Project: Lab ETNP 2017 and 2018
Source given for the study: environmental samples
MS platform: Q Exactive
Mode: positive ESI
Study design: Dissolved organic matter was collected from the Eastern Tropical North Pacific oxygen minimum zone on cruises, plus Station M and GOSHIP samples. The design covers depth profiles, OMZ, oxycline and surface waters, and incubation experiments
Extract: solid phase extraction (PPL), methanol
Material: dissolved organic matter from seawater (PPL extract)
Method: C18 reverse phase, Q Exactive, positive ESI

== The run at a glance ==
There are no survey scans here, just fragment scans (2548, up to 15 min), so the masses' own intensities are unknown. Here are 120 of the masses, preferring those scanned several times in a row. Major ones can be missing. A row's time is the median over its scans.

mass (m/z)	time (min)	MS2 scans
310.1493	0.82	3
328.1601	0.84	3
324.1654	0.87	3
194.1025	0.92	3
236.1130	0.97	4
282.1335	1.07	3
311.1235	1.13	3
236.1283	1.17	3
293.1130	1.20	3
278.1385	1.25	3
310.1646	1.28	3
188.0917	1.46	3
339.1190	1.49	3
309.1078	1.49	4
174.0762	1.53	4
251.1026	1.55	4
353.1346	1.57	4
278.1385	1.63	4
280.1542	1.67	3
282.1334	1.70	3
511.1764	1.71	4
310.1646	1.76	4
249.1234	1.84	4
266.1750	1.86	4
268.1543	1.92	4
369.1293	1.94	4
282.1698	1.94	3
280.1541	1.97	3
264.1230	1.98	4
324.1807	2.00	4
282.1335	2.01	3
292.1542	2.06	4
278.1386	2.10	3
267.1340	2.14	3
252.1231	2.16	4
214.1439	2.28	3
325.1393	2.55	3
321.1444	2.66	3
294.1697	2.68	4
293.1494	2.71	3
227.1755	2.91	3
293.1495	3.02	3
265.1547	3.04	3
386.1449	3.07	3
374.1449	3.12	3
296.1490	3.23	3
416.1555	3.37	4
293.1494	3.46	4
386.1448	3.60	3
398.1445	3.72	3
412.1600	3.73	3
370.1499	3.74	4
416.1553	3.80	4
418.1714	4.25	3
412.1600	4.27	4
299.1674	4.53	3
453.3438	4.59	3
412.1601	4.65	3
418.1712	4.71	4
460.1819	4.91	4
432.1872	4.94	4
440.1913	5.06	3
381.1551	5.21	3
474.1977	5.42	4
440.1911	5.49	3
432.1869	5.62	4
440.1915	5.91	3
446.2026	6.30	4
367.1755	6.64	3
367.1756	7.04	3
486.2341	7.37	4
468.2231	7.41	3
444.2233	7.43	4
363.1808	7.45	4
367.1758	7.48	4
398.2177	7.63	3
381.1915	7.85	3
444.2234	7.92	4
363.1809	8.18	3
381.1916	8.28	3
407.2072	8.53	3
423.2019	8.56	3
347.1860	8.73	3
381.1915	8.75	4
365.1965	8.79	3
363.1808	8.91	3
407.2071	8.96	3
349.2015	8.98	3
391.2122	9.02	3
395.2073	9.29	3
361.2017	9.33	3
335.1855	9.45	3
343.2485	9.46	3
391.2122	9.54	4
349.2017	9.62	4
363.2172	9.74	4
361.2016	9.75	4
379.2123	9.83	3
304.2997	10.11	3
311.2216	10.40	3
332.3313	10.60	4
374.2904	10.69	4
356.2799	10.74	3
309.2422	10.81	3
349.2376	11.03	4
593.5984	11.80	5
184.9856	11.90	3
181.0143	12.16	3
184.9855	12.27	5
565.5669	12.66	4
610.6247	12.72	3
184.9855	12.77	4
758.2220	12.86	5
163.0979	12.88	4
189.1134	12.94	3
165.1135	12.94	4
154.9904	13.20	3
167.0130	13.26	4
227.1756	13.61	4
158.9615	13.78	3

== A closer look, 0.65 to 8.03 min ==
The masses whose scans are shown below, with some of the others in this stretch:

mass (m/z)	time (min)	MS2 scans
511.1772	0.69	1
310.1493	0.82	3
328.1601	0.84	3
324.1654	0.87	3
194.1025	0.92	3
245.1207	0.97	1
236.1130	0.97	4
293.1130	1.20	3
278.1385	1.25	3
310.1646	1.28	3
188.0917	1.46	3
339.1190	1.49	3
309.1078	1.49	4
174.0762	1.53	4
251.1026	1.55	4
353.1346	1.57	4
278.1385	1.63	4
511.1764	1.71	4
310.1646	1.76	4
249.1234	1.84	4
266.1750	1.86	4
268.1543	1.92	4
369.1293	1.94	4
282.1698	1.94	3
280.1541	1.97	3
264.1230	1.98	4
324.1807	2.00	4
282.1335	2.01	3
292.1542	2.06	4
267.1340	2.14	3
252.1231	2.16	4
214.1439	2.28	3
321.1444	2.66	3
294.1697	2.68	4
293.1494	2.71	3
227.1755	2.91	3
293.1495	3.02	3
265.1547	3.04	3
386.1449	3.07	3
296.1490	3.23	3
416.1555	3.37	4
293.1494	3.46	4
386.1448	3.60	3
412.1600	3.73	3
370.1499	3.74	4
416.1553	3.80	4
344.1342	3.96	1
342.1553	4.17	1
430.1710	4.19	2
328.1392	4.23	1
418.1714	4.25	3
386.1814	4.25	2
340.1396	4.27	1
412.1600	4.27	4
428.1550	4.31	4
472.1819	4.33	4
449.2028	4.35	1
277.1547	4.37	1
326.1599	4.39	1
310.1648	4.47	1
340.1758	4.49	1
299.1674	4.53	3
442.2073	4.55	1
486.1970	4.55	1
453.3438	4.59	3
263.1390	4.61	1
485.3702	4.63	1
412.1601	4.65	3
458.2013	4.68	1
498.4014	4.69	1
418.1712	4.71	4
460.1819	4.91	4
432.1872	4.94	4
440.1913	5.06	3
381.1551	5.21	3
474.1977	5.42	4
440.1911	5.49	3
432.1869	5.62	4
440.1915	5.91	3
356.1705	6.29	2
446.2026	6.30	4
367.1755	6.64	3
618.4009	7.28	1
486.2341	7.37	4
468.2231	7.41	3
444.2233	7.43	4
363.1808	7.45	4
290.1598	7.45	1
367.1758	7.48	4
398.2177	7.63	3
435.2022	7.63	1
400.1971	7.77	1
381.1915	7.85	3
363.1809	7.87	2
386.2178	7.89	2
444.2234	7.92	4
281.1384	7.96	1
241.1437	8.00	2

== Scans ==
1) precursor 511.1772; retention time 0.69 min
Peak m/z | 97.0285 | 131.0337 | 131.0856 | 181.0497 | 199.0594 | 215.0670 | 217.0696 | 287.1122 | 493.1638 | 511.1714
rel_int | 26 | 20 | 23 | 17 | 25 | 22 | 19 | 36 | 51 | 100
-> Fragments with one fitting formula: 131.0856 C10H11+, 131.0337 C5H7O4+, 97.0285 C5H5O2+. Formula: undetermined. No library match.

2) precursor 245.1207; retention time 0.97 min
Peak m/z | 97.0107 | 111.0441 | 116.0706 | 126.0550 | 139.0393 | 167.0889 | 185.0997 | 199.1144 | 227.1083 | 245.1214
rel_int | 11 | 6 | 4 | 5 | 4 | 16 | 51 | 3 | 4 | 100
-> Losses from the precursor: C2H4O2 to 185.0997. Candidate ion formulas, none certain: C12H21O3S+ 0.88. Under C12H21O3S+: assigned ions: 199.1144 C11H19OS+, 185.0997 C10H17OS+, 167.0889 C10H15S+, 139.0393 C7H7O3+, 111.0441 C6H7O2+, 97.0107 C5H5S+. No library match.

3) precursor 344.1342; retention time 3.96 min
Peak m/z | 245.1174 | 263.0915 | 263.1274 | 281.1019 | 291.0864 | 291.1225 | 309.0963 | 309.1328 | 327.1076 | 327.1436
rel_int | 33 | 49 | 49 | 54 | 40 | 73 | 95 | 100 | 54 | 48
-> Likely metal adduct ion.

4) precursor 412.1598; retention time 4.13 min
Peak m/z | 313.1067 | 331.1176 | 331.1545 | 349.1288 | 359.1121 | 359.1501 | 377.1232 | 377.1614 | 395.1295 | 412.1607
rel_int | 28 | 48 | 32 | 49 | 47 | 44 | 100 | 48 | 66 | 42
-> Composition C19H26NO9+; not identified further.
Annotated peaks: m/z 313.1067 C18H17O5+; m/z 331.1176 C18H19O6+; m/z 349.1288 C18H21O7+ (CH5NO2 lost); m/z 359.1121 C19H19O7+ (2 H2O + NH3 lost); m/z 377.1232 C19H21O8+ (H2O + NH3 lost); m/z 412.1607 C19H26NO9+ (precursor)

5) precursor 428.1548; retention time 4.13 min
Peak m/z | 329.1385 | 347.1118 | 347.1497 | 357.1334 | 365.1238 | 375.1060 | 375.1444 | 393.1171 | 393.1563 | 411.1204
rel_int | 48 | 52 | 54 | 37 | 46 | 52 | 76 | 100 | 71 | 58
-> Likely formula C19H22O10 ([M+NH4]+, ion C19H26NO10+).
Annotated peaks: m/z 347.1118 C18H19O7+; m/z 365.1238 C18H21O8+ (CH5NO2 lost); m/z 393.1171 C19H21O9+ (H2O + NH3 lost)

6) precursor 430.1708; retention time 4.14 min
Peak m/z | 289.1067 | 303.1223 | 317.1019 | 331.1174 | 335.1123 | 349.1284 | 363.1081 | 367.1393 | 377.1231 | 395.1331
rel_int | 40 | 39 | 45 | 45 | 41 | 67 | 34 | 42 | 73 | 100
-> Likely formula C19H24O10 ([M+NH4]+, ion C19H28NO10+).
Annotated peaks: m/z 289.1067 C16H17O5+; m/z 303.1223 C17H19O5+; m/z 317.1019 C17H17O6+; m/z 331.1174 C18H19O6+; m/z 335.1123 C17H19O7+; m/z 349.1284 C18H21O7+; m/z 363.1081 C18H19O8+; m/z 367.1393 C18H23O8+ (CH5NO2 lost); m/z 377.1231 C19H21O8+ (2 H2O + NH3 lost); m/z 395.1331 C19H23O9+ (H2O + NH3 lost)

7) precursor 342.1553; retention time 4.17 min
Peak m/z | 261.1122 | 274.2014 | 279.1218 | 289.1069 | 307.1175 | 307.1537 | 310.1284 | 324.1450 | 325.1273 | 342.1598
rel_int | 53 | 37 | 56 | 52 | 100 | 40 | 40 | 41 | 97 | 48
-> Composition C16H24NO7+; not identified further.
Annotated peaks: m/z 261.1122 C15H17O4+; m/z 279.1218 C15H19O5+ (CH5NO2 lost); m/z 289.1069 C16H17O5+ (2 H2O + NH3 lost); m/z 307.1175 C16H19O6+ (H2O + NH3 lost); m/z 310.1284 C15H20NO6+ (CH4O lost); m/z 324.1450 C16H22NO6+ (H2O lost); m/z 325.1273 C16H21O7+ (NH3 lost)

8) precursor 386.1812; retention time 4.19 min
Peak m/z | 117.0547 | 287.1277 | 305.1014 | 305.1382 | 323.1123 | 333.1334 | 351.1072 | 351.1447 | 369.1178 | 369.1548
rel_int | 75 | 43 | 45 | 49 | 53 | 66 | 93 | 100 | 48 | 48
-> Composition C18H28NO8+; not identified further.
Annotated peaks: m/z 117.0547 C5H9O3+; m/z 287.1277 C17H19O4+; m/z 305.1014 C16H17O6+; m/z 305.1382 C17H21O5+; m/z 323.1123 C16H19O7+; m/z 333.1334 C18H21O6+ (2 H2O + NH3 lost); m/z 351.1447 C18H23O7+ (H2O + NH3 lost); m/z 369.1548 C18H25O8+ (NH3 lost)

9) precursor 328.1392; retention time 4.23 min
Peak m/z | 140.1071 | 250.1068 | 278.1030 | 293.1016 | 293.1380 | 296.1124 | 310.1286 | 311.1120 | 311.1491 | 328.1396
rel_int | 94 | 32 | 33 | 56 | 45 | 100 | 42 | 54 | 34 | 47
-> Composition C15H22NO7+; not identified further.
Annotated peaks: m/z 140.1071 C8H14NO+; m/z 250.1068 C13H16NO4+ (C2H6O3 lost); m/z 278.1030 C14H16NO5+; m/z 293.1016 C15H17O6+ (H2O + NH3 lost); m/z 296.1124 C14H18NO6+ (CH4O lost); m/z 310.1286 C15H20NO6+ (H2O lost); m/z 311.1120 C15H19O7+ (NH3 lost); m/z 328.1396 C15H22NO7+ (precursor)

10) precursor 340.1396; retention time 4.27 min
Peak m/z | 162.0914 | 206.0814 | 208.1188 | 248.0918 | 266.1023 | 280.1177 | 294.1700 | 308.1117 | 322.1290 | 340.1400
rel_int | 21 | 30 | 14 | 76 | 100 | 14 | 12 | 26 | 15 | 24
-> Composition C16H22NO7+; not identified further.
Annotated peaks: m/z 162.0914 C10H12NO+; m/z 206.0814 C11H12NO3+; m/z 208.1188 C8H18NO5+; m/z 248.0918 C13H14NO4+ (C3H8O3 lost); m/z 266.1023 C13H16NO5+ (C3H6O2 lost); m/z 280.1177 C14H18NO5+ (C2H4O2 lost); m/z 322.1290 C16H20NO6+ (H2O lost); m/z 340.1400 C16H22NO7+ (precursor)

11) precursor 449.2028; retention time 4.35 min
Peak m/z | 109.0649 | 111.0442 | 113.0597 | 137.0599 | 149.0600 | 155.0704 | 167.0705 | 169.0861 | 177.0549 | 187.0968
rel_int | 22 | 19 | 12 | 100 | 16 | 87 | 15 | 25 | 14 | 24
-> Likely formula C20H32O11 ([M+H]+, ion C20H33O11+).
Annotated peaks: m/z 109.0649 C7H9O+; m/z 111.0442 C6H7O2+; m/z 113.0597 C6H9O2+; m/z 137.0599 C8H9O2+; m/z 149.0600 C9H9O2+; m/z 155.0704 C8H11O3+; m/z 167.0705 C9H11O3+; m/z 169.0861 C9H13O3+; m/z 177.0549 C10H9O3+; m/z 187.0968 C9H15O4+

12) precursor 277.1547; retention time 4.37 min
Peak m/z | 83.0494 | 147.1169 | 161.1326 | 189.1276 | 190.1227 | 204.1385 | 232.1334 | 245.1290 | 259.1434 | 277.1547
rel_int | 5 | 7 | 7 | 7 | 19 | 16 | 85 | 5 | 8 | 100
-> Composition C15H21N2O3+; not identified further.
Annotated peaks: m/z 83.0494 C5H7O+; m/z 147.1169 C11H15+; m/z 161.1326 C12H17+; m/z 189.1276 C13H17O+ (C2H4N2O2 lost); m/z 190.1227 C12H16NO+ (C3H5NO2 lost); m/z 204.1385 C13H18NO+ (C2H3NO2 lost); m/z 232.1334 C14H18NO2+ (CH3NO lost); m/z 245.1290 C14H17N2O2+ (CH4O lost); m/z 259.1434 C15H19N2O2+ (H2O lost); m/z 277.1547 C15H21N2O3+ (precursor)

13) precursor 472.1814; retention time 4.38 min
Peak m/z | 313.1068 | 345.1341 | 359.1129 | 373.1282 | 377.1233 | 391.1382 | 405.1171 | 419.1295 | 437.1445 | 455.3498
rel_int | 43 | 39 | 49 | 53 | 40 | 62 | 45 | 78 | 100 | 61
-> Composition C21H30NO11+; not identified further.
Annotated peaks: m/z 313.1068 C18H17O5+; m/z 345.1341 C19H21O6+; m/z 359.1129 C19H19O7+; m/z 373.1282 C20H21O7+; m/z 377.1233 C19H21O8+; m/z 391.1382 C20H23O8+; m/z 405.1171 C20H21O9+; m/z 437.1445 C21H25O10+ (H2O + NH3 lost)

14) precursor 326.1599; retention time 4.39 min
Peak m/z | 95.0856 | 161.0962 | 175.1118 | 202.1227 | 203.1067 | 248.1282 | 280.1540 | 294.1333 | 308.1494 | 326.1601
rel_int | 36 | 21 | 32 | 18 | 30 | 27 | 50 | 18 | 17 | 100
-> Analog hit: 3-Pyrrolidineacetic acid, 2-carboxy-4-[(1Z,3E,5R)-5-carboxy-1-methyl-1,3-hexadien-1-yl]-, (2S,3S,4S)- | CC(=CC=CC(C)C(=O)O)C1CNC(C(=O)O)C1CC(=O)O | [M+H]+ | delta +14.0157 | +CH2. That gives C16H23NO6 ([M+H]+). The formula is firmer than the structure.
Annotated peaks: m/z 95.0856 C7H11+; m/z 161.0962 C11H13O+; m/z 175.1118 C12H15O+; m/z 202.1227 C13H16NO+; m/z 203.1067 C13H15O2+; m/z 248.1282 C14H18NO3+ (C2H6O3 lost); m/z 280.1540 C15H22NO4+ (CH2O2 lost); m/z 294.1333 C15H20NO5+ (CH4O lost); m/z 308.1494 C16H22NO5+ (H2O lost); m/z 326.1601 C16H24NO6+ (precursor)

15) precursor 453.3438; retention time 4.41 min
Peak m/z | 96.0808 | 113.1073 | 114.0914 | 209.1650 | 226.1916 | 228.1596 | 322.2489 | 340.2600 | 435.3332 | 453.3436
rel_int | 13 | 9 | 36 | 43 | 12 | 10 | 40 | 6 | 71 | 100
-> Composition C24H45N4O4+; not identified further.
Annotated peaks: m/z 96.0808 C6H10N+; m/z 113.1073 C6H13N2+; m/z 114.0914 C6H12NO+; m/z 209.1650 C12H21N2O+; m/z 226.1916 C12H24N3O+; m/z 228.1596 C12H22NO3+; m/z 322.2489 C18H32N3O2+; m/z 340.2600 C18H34N3O3+; m/z 435.3332 C24H43N4O3+ (H2O lost); m/z 453.3436 C24H45N4O4+ (precursor)

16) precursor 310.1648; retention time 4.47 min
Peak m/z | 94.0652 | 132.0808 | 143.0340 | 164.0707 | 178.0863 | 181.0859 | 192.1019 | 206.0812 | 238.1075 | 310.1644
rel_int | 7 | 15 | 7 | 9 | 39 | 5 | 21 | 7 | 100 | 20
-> Ion formula probably C16H24NO5+.
Annotated peaks: m/z 94.0652 C6H8N+; m/z 132.0808 C9H10N+; m/z 143.0340 C6H7O4+; m/z 164.0707 C9H10NO2+; m/z 178.0863 C10H12NO2+; m/z 181.0859 C10H13O3+; m/z 192.1019 C11H14NO2+; m/z 206.0812 C11H12NO3+; m/z 238.1075 C12H16NO4+ (C4H8O lost); m/z 310.1644 C16H24NO5+ (precursor)

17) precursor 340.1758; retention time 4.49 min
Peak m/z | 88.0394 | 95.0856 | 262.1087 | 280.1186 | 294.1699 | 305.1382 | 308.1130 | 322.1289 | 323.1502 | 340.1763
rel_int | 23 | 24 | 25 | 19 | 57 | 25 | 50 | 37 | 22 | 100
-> Composition C17H26NO6+; not identified further. A better scan would help confirm this.
Annotated peaks: m/z 88.0394 C3H6NO2+; m/z 95.0856 C7H11+; m/z 280.1186 C14H18NO5+ (C3H8O lost); m/z 294.1699 C16H24NO4+ (CH2O2 lost); m/z 305.1382 C17H21O5+ (H2O + NH3 lost); m/z 340.1763 C17H26NO6+ (precursor)

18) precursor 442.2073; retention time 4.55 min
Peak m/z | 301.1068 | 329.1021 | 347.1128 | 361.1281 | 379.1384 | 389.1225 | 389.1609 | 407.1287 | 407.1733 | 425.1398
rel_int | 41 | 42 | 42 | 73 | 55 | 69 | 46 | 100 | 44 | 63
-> Likely formula C21H28O9 ([M+NH4]+, ion C21H32NO9+).

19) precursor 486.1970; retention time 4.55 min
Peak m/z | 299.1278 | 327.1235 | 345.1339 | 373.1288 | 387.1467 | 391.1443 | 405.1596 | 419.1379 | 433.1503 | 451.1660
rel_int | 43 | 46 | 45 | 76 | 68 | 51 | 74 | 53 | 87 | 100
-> Likely formula C22H28O11 ([M+NH4]+, ion C22H32NO11+).
Annotated peaks: m/z 327.1235 C19H19O5+; m/z 345.1339 C19H21O6+; m/z 373.1288 C20H21O7+; m/z 433.1503 C22H25O9+ (2 H2O + NH3 lost)

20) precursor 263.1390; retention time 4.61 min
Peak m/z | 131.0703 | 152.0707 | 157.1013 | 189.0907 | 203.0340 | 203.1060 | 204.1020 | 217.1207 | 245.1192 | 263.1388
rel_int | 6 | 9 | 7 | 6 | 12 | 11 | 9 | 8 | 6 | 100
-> Composition C14H19N2O3+; not identified further. A better scan would help confirm this.
Annotated peaks: m/z 131.0703 C6H11O3+; m/z 152.0707 C8H10NO2+; m/z 157.1013 C12H13+; m/z 189.0907 C12H13O2+ (C2H6N2O lost); m/z 203.1060 C13H15O2+ (CH4N2O lost); m/z 204.1020 C12H14NO2+ (C2H5NO lost); m/z 263.1388 C14H19N2O3+ (precursor)

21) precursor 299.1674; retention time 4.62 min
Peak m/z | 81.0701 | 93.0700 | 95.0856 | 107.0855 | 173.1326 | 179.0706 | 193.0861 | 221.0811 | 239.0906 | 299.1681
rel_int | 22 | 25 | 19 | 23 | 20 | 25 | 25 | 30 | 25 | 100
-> Ion formula probably C16H27O3S+. A better scan would help confirm this.
Annotated peaks: m/z 81.0701 C6H9+; m/z 93.0700 C7H9+; m/z 95.0856 C7H11+; m/z 107.0855 C8H11+; m/z 173.1326 C13H17+; m/z 179.0706 C10H11O3+; m/z 193.0861 C11H13O3+; m/z 299.1681 C16H27O3S+ (precursor)

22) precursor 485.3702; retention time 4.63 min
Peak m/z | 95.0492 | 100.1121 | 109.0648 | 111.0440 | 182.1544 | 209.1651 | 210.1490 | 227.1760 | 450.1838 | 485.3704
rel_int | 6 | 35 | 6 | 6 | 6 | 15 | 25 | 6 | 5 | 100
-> Likely formula C25H48N4O5 ([M+H]+, ion C25H49N4O5+). A better scan would help confirm this.
Annotated peaks: m/z 95.0492 C6H7O+; m/z 100.1121 C6H14N+; m/z 109.0648 C7H9O+; m/z 111.0440 C6H7O2+; m/z 182.1544 C11H20NO+; m/z 209.1651 C12H21N2O+; m/z 210.1490 C12H20NO2+; m/z 227.1760 C12H23N2O2+; m/z 485.3704 C25H49N4O5+ (precursor)

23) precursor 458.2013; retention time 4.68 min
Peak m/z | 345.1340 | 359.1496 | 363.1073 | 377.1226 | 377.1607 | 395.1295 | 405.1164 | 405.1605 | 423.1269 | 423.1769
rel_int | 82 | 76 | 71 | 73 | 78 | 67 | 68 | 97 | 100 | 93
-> Composition C21H32NO10+; not identified further.
Annotated peaks: m/z 345.1340 C19H21O6+; m/z 359.1496 C20H23O6+; m/z 363.1073 C18H19O8+; m/z 377.1226 C19H21O8+; m/z 377.1607 C20H25O7+

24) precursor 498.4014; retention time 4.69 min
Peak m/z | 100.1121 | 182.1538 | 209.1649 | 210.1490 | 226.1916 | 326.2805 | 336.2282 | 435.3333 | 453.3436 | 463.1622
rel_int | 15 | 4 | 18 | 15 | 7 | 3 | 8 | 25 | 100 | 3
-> Losses from the precursor: C2H7N to 453.3436. Fragments with one fitting formula: 100.1121 C6H14N+. Formula: undetermined. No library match.

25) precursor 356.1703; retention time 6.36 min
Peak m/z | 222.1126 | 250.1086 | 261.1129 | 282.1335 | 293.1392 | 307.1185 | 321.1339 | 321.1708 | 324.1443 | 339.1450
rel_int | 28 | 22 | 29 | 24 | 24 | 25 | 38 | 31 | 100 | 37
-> Losses from the precursor: CH4O to 324.1443, H2O + NH3 to 321.1339. Candidate ion formulas, none certain: C17H26NO7+ 0.88. The first would be C17H22O7 as [M+NH4]+. Under C17H26NO7+: fragment formulas: 339.1450 C17H23O7+, 324.1443 C16H22NO6+, 321.1339 C17H21O6+, 307.1185 C16H19O6+, 293.1392 C16H21O5+, 282.1335 C14H20NO5+, 261.1129 C15H17O4+, 222.1126 C12H16NO3+. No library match.

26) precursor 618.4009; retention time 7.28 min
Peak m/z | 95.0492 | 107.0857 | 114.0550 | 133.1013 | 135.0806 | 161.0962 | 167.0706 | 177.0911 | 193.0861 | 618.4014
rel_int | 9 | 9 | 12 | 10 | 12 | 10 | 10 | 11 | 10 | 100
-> Ion formula probably C35H56NO8+.
Annotated peaks: m/z 95.0492 C6H7O+; m/z 107.0857 C8H11+; m/z 114.0550 C5H8NO2+; m/z 133.1013 C10H13+; m/z 135.0806 C9H11O+; m/z 161.0962 C11H13O+; m/z 167.0706 C9H11O3+; m/z 177.0911 C11H13O2+; m/z 193.0861 C11H13O3+; m/z 618.4014 C35H56NO8+ (precursor)
Chance of each structure for C35H55NO8 [M+H]+: C=CC=CC(C)C(OC(N)=O)C(C)C(OC(C)=O)C(C)CC(C)=CC(C)C(O)C(C)C=CC(O)CC1OC(=O)C(C)=CC1C, p=0.18; C=CC=CC(C)C(OC(N)=O)C(C)C(O)C(C)CC(C)=CC(C)C(OC(C)=O)C(C)C=CC(O)CC1OC(=O)C(C)=CC1C, p=0.11; something else, p=0.71

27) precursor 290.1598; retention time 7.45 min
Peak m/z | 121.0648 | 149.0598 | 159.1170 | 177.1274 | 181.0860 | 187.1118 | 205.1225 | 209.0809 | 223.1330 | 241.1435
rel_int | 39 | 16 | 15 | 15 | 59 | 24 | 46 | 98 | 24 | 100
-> Likely formula C13H20O6 ([M+NH4]+, ion C13H24NO6+).
Annotated peaks: m/z 121.0648 C8H9O+; m/z 149.0598 C9H9O2+; m/z 159.1170 C12H15+; m/z 177.1274 C12H17O+; m/z 181.0860 C10H13O3+; m/z 209.0809 C11H13O4+
Chance of each structure for C13H20O6 [M+NH4]+: trimethyl hept-4-ene-1,1,7-tricarboxylate, COC(=O)CCC=CCCC(C(=O)OC)C(=O)OC, p=0.11; C=C(C(=O)OC)C(CCCCC(=O)OC)C(=O)OC (in silico), p=0.03; something else, p=0.86

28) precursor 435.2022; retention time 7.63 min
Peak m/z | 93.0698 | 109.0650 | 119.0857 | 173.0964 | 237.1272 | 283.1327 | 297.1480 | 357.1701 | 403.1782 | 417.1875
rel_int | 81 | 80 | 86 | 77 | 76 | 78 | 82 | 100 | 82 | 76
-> Ion formula probably C23H31O8+.
Annotated peaks: m/z 93.0698 C7H9+; m/z 109.0650 C7H9O+; m/z 119.0857 C9H11+; m/z 173.0964 C12H13O+; m/z 237.1272 C17H17O+; m/z 283.1327 C18H19O3+; m/z 297.1480 C19H21O3+; m/z 357.1701 C21H25O5+ (C2H6O3 lost)

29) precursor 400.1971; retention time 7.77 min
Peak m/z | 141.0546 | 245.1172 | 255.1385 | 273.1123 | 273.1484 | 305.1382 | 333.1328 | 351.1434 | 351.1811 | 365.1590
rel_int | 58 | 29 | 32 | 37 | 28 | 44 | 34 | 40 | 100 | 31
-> Likely formula C19H26O8 ([M+NH4]+, ion C19H30NO8+).
Annotated peaks: m/z 141.0546 C7H9O3+; m/z 255.1385 C17H19O2+; m/z 273.1123 C16H17O4+; m/z 273.1484 C17H21O3+; m/z 305.1382 C17H21O5+; m/z 333.1328 C18H21O6+; m/z 351.1434 C18H23O7+; m/z 365.1590 C19H25O7+ (H2O + NH3 lost)

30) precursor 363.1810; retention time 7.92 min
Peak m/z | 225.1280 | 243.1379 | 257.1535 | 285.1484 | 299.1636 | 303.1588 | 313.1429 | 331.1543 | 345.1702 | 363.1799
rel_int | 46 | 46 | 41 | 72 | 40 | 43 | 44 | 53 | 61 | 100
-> Composition C20H27O6+; not identified further.
Annotated peaks: m/z 225.1280 C16H17O+; m/z 243.1379 C16H19O2+; m/z 257.1535 C17H21O2+; m/z 285.1484 C18H21O3+ (C2H6O3 lost); m/z 299.1636 C19H23O3+ (CH2O2 + H2O lost); m/z 303.1588 C18H23O4+ (C2H4O2 lost); m/z 313.1429 C19H21O4+; m/z 331.1543 C19H23O5+ (CH4O lost); m/z 345.1702 C20H25O5+ (H2O lost); m/z 363.1799 C20H27O6+ (precursor)

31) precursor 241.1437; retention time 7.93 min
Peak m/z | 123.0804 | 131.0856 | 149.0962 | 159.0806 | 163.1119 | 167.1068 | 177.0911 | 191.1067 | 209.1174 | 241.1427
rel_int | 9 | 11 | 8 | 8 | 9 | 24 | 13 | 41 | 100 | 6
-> Likely formula C13H20O4 ([M+H]+, ion C13H21O4+).
Annotated peaks: m/z 123.0804 C8H11O+; m/z 131.0856 C10H11+; m/z 149.0962 C10H13O+ (C3H8O3 lost); m/z 159.0806 C11H11O+; m/z 163.1119 C11H15O+ (C2H6O3 lost); m/z 167.1068 C10H15O2+ (C3H6O2 lost); m/z 177.0911 C11H13O2+; m/z 191.1067 C12H15O2+; m/z 209.1174 C12H17O3+ (CH4O lost); m/z 241.1427 C13H21O4+ (precursor)

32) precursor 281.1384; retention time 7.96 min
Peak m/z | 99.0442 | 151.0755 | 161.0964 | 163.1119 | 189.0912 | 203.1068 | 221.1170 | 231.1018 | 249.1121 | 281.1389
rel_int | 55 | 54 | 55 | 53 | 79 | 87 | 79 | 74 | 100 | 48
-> Composition C15H21O5+; not identified further.
Annotated peaks: m/z 99.0442 C5H7O2+; m/z 151.0755 C9H11O2+; m/z 161.0964 C11H13O+; m/z 163.1119 C11H15O+; m/z 189.0912 C12H13O2+ (C3H8O3 lost); m/z 203.1068 C13H15O2+ (C2H6O3 lost); m/z 221.1170 C13H17O3+ (C2H4O2 lost); m/z 231.1018 C14H15O3+; m/z 249.1121 C14H17O4+ (CH4O lost); m/z 281.1389 C15H21O5+ (precursor)

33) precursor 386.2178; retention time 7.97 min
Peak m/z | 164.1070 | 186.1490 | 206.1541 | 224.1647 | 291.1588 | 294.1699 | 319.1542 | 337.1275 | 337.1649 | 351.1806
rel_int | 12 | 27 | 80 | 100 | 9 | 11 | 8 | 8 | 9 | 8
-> Composition C19H32NO7+; not identified further.
Annotated peaks: m/z 164.1070 C10H14NO+; m/z 186.1490 C10H20NO2+; m/z 206.1541 C13H20NO+; m/z 224.1647 C13H22NO2+; m/z 291.1588 C17H23O4+; m/z 294.1699 C16H24NO4+ (C3H8O3 lost); m/z 319.1542 C18H23O5+; m/z 337.1649 C18H25O6+; m/z 351.1806 C19H27O6+ (H2O + NH3 lost)

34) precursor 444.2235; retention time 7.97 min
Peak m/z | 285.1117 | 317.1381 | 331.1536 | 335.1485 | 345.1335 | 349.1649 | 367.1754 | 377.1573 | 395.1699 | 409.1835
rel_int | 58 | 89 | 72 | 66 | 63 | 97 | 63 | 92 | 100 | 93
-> Likely formula C21H30O9 ([M+NH4]+, ion C21H34NO9+).
Annotated peaks: m/z 317.1381 C18H21O5+; m/z 331.1536 C19H23O5+; m/z 335.1485 C18H23O6+; m/z 345.1335 C19H21O6+; m/z 349.1649 C19H25O6+; m/z 367.1754 C19H27O7+ (C2H7NO2 lost); m/z 395.1699 C20H27O8+

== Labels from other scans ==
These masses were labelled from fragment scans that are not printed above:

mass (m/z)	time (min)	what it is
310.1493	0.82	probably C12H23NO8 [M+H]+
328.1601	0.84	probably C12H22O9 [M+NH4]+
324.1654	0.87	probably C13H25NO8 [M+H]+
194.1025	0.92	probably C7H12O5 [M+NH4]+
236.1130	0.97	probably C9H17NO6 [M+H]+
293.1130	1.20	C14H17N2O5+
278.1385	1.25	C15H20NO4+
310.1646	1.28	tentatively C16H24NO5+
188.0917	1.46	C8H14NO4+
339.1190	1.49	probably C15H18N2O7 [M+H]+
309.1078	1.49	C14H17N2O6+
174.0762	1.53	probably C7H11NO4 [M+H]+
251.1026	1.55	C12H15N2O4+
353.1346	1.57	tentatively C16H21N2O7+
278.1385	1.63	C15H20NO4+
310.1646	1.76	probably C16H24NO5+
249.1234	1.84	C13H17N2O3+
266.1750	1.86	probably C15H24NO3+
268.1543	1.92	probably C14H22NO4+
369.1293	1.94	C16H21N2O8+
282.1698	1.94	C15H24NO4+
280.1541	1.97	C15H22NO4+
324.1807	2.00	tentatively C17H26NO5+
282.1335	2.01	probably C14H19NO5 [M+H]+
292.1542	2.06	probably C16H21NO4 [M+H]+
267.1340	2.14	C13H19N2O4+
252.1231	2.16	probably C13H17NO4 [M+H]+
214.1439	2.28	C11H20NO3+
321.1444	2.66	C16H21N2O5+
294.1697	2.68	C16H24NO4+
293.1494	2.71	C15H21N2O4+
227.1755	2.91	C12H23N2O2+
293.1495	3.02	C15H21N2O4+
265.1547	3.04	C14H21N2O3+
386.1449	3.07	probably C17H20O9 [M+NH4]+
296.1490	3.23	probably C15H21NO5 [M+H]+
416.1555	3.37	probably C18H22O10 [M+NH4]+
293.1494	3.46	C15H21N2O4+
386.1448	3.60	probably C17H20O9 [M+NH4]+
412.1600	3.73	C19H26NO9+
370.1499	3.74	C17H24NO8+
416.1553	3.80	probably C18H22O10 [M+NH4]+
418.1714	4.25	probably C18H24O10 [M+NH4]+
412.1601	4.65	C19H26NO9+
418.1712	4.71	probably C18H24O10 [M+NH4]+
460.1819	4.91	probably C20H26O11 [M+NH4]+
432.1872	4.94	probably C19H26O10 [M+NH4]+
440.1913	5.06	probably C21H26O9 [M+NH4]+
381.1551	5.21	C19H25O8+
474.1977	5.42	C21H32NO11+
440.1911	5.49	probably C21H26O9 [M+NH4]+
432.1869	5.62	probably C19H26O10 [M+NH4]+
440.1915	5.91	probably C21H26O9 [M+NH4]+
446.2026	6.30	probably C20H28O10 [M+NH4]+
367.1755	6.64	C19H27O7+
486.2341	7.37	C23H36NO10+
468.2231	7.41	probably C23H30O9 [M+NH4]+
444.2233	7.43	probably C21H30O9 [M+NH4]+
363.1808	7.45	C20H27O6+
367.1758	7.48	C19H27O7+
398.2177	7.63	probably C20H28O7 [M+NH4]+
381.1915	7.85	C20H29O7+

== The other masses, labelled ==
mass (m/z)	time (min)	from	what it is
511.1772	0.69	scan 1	unknown
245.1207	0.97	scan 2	unknown
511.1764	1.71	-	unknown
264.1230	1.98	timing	probably [M+H-H2O]+ of the molecule that gives 282.1335 (C14H19NO5)
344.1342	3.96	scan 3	probably a metal adduct ion
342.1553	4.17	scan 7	C16H24NO7+
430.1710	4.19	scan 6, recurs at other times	probably C19H24O10 [M+NH4]+ (perhaps background, or a peak's tail)
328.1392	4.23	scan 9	C15H22NO7+
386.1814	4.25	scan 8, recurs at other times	C18H28NO8+ (perhaps background, or a peak's tail)
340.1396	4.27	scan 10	C16H22NO7+
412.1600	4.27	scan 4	C19H26NO9+
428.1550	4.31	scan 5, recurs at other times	probably C19H22O10 [M+NH4]+ (perhaps background, or a peak's tail)
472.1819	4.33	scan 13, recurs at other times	C21H30NO11+ (perhaps background, or a peak's tail)
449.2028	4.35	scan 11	probably C20H32O11 [M+H]+
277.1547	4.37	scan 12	C15H21N2O3+
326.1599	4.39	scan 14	probably C16H23NO6 [M+H]+
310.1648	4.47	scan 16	tentatively C16H24NO5+
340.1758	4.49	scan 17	probably C17H26NO6+
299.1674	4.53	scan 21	tentatively C16H27O3S+
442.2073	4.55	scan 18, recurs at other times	probably C21H28O9 [M+NH4]+ (perhaps background, or a peak's tail)
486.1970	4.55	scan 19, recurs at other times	probably C22H28O11 [M+NH4]+ (perhaps background, or a peak's tail)
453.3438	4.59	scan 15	C24H45N4O4+
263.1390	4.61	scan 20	probably C14H19N2O3+
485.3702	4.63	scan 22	probably C25H48N4O5 [M+H]+
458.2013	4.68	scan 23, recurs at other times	C21H32NO10+ (perhaps background, or a peak's tail)
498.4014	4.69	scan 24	unknown
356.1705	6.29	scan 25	unknown
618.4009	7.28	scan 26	tentatively C35H56NO8+
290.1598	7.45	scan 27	probably C13H20O6 [M+NH4]+
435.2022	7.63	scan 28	tentatively C23H31O8+
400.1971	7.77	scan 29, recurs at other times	probably C19H26O8 [M+NH4]+ (perhaps background, or a peak's tail)
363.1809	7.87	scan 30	C20H27O6+
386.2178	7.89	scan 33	C19H32NO7+
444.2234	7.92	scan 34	probably C21H30O9 [M+NH4]+
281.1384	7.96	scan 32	C15H21O5+
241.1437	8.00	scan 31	probably C13H20O4 [M+H]+

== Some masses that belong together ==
- At 2.01 min, 2 masses probably come from one molecule, C14H19NO5: 282.1335 [M+H]+ and 264.1230 [M+H-H2O]+.